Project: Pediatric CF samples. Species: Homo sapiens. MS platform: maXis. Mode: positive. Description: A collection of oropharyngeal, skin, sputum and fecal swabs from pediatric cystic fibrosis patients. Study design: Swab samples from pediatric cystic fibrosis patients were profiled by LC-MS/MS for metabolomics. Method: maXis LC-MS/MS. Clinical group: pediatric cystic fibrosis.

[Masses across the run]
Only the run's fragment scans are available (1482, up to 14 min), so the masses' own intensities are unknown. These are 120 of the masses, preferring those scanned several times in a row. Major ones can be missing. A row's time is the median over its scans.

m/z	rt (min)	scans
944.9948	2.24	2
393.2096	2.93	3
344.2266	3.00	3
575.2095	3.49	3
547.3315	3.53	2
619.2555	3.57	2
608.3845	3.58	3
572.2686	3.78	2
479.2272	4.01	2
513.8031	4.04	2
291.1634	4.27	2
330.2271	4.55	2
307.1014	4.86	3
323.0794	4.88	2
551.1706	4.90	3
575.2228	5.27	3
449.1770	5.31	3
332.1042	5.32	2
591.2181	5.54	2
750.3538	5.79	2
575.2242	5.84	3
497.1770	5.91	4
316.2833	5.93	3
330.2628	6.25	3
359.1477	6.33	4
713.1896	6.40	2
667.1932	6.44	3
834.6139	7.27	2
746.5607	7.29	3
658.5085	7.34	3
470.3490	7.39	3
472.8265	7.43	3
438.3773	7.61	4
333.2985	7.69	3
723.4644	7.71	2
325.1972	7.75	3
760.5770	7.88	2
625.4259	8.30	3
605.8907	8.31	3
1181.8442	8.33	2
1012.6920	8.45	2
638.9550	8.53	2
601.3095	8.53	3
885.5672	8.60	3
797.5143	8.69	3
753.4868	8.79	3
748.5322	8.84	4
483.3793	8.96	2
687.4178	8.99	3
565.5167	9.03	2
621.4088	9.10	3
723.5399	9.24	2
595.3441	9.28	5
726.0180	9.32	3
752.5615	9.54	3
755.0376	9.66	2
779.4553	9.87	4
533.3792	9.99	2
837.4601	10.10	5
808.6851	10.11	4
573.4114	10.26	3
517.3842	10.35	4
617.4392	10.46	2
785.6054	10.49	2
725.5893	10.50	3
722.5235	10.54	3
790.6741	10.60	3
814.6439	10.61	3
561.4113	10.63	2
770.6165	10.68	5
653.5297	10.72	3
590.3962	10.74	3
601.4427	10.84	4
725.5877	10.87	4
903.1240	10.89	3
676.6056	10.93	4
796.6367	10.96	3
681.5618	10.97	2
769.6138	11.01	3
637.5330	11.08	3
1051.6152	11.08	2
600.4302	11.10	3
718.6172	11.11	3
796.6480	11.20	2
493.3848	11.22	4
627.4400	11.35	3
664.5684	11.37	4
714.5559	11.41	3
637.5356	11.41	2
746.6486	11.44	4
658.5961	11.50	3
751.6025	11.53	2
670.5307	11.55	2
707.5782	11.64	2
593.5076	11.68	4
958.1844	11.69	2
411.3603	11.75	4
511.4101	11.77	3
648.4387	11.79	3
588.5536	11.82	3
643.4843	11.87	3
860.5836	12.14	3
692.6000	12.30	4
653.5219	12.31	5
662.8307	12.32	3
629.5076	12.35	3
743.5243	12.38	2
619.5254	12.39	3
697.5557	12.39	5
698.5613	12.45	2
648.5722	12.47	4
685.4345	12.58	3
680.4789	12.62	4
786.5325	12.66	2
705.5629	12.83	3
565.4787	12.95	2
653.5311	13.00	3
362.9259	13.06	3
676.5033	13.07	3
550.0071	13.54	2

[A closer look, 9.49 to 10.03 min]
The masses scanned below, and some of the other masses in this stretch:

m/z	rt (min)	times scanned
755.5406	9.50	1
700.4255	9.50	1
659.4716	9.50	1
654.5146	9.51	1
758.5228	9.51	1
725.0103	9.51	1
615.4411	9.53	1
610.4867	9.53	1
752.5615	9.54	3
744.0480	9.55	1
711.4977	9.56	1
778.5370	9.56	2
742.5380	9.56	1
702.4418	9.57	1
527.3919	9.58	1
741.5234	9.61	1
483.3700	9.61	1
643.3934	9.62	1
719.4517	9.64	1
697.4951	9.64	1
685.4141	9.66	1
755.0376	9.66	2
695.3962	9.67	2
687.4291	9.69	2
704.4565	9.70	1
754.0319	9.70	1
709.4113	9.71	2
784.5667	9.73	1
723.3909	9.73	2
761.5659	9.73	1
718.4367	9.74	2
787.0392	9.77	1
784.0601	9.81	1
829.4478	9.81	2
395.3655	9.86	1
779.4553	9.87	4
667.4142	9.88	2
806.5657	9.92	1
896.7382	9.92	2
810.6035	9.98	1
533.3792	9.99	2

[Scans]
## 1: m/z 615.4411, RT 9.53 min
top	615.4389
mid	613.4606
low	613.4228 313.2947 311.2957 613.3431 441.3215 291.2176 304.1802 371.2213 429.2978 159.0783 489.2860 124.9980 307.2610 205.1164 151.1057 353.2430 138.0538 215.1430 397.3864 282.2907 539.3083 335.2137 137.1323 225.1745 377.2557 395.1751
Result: Ion formula probably C32H64NaO9+. This ion alone may not settle the call.

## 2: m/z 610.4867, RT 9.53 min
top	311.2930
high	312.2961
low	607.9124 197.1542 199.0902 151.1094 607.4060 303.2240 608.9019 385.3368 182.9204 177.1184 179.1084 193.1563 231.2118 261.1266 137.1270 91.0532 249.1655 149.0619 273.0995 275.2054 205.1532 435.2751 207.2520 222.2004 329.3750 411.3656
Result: Tentatively CCCCCCCCCCCCCCCCCC(=O)OCCOCCOCCOCCOCCOCCOCCO or a related isomer (C32H64O9, [M+NH4]+). A better scan would help confirm this.

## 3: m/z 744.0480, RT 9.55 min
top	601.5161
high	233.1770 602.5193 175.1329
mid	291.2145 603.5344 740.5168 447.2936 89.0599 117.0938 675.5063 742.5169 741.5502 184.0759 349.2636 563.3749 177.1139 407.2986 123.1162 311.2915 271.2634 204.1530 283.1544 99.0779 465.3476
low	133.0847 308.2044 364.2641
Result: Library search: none. No confident formula. By mass alone: 123.1162 C9H15+, 89.0599 C4H9O2+.

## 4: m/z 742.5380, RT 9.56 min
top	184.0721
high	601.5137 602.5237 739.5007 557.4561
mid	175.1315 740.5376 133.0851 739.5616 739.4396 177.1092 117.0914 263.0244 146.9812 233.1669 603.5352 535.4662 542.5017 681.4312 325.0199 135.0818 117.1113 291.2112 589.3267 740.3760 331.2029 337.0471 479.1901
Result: Ion formula probably C41H77NO8P+.

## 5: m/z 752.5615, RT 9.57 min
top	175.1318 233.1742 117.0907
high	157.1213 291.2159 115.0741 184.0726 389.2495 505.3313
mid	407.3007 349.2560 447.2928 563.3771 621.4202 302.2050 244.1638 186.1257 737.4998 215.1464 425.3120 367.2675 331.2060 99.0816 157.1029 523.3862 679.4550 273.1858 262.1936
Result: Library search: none. No confident formula. By mass alone: 117.0907 C6H13O2+.

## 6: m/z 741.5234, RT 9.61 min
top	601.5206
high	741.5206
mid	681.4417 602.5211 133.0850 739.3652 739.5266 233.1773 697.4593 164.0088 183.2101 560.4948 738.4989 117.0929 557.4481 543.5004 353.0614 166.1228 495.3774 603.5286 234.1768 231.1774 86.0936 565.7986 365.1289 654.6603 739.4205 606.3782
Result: Ion formula probably C41H75NO8P+. The selected precursor is its M+1 isotope peak.

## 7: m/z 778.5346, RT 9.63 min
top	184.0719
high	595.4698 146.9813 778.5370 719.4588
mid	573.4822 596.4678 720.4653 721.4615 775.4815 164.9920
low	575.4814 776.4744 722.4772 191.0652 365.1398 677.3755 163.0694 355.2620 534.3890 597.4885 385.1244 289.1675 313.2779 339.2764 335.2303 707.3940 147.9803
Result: Ion formula probably C42H78NNaO8P+.

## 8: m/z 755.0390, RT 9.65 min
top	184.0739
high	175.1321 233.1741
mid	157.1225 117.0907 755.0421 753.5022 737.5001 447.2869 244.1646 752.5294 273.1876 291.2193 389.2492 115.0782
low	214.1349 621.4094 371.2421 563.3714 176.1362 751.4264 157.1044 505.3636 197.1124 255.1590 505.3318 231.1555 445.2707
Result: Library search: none. No confident formula. By mass alone: 157.1225 C9H17O2+, 117.0907 C6H13O2+.

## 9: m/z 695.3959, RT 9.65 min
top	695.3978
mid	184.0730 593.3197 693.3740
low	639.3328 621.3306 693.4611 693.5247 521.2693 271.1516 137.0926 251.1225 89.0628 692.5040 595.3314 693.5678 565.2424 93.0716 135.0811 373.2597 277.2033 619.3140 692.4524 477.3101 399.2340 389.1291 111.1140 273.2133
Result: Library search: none. No confident formula. Neutral losses: C4H8 to 639.3328.

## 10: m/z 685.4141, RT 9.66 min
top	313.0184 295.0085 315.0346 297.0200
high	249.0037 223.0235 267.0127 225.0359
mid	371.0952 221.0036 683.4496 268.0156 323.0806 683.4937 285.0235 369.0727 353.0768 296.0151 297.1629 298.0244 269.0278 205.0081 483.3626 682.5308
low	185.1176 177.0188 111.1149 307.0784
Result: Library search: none. No confident formula.

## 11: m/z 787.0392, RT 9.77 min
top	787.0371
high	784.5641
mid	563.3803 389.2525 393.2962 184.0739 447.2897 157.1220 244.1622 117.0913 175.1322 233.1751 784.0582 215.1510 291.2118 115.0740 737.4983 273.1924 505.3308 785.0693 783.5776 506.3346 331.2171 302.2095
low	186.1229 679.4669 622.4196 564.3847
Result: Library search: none. No confident formula. By mass alone: 157.1220 C9H17O2+, 117.0913 C6H13O2+.

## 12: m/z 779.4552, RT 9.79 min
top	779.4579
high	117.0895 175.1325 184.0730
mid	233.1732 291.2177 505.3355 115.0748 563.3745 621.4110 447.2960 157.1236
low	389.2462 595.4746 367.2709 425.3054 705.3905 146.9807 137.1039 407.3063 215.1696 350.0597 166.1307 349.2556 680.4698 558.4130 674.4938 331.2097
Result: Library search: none. No confident formula.

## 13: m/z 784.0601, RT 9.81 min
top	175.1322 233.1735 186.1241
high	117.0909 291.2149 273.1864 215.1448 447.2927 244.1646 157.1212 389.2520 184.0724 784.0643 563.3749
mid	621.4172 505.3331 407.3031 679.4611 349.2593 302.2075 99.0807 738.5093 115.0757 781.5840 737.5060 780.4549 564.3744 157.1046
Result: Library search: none. No confident formula. By mass alone: 117.0909 C6H13O2+, 115.0757 C6H11O2+, 99.0807 C6H11O+.

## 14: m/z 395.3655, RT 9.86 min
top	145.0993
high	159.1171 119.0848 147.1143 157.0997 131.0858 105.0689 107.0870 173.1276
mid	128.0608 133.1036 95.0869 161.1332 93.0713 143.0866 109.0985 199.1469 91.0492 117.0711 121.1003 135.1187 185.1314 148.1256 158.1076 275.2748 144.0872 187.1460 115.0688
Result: Ion formula probably C29H47+.

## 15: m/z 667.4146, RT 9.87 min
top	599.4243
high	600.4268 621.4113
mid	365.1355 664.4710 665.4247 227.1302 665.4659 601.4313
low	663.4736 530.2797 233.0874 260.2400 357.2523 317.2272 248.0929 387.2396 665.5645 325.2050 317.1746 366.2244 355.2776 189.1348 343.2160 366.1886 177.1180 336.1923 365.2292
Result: Ion formula probably C38H60NaO8+. A better scan would help confirm this.

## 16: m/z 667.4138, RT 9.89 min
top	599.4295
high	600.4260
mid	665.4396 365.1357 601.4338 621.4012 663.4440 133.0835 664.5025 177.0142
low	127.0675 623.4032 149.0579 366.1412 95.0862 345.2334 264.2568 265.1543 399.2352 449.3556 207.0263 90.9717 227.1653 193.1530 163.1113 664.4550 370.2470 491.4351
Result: Ion formula probably C38H60NaO8+. A better scan would help confirm this.

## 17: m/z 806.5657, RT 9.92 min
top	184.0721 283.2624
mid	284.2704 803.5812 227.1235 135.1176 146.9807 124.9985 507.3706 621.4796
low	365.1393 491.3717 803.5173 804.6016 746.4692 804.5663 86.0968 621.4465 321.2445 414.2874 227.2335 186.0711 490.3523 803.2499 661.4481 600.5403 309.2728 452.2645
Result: Peaks explained: 283.2624 C18H35O2+, 184.0721 C5H15NO4P+, 124.9985 C2H6O4P+. Probably PC 38:6, C46H80NO8P, as [M+H]+.

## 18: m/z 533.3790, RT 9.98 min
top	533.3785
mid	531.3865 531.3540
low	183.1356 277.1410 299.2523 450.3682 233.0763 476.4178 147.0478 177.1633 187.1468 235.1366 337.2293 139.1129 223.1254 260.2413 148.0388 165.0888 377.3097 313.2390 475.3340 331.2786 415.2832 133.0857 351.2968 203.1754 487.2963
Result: Ion formula probably C30H54NaO6+. This ion alone may not settle the call.

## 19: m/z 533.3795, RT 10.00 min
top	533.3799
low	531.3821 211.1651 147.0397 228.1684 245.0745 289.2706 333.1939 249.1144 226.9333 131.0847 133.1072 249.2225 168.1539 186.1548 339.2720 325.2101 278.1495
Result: Ion formula probably C30H54NaO6+. This ion alone may not settle the call.

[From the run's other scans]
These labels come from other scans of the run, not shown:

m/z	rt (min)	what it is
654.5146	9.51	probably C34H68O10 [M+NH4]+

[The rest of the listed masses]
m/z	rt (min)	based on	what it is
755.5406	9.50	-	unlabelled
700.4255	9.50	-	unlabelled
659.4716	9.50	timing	probably [M+Na]+ of the molecule that gives 654.5146 (C34H68O10)
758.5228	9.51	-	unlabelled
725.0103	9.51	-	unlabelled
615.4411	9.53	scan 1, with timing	probably [M+Na]+ of the molecule that gives 610.4867 (tentatively CCCCCCCCCCCCCCCCCC(=O)OCCOCCOCCOCCOCCOCCOCCO or an isomer), usually a lab contaminant
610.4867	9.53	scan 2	tentatively CCCCCCCCCCCCCCCCCC(=O)OCCOCCOCCOCCOCCOCCOCCO or an isomer, C32H64O9 [M+NH4]+, usually a lab contaminant
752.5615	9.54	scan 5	unlabelled
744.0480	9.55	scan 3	unlabelled
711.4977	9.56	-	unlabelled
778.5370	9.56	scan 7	tentatively C42H78NNaO8P+
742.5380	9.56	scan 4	tentatively C41H77NO8P+
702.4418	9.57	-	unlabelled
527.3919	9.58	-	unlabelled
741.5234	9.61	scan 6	perhaps an isotope peak of C41H75NO8P+
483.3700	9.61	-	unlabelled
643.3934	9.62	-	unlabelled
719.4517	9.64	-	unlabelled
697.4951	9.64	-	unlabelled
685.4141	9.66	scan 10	unlabelled
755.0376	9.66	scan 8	unlabelled
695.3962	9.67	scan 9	unlabelled
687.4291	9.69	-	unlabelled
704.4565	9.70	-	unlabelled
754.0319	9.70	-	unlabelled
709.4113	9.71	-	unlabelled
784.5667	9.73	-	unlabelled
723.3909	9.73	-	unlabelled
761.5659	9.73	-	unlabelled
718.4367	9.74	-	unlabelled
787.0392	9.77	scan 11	unlabelled
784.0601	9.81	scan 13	unlabelled
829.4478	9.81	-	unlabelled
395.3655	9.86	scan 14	tentatively C29H47+
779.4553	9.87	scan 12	unlabelled
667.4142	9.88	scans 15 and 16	tentatively C38H60NaO8+
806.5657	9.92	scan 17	likely PC 38:6, C46H80NO8P [M+H]+
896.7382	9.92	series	probably a PEG-type polymer or detergent, one of a series with steps of C2H4O
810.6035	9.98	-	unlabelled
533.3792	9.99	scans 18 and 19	tentatively C30H54NaO6+

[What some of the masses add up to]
- At 9.51 min, 2 masses probably come from one molecule, C34H68O10: 654.5146 [M+NH4]+ and 659.4716 [M+Na]+.
- At 9.53 min, 2 masses probably come from one molecule, tentatively CCCCCCCCCCCCCCCCCC(=O)OCCOCCOCCOCCOCCOCCOCCO or an isomer (C32H64O9), usually a lab contaminant: 610.4867 [M+NH4]+ and 615.4411 [M+Na]+.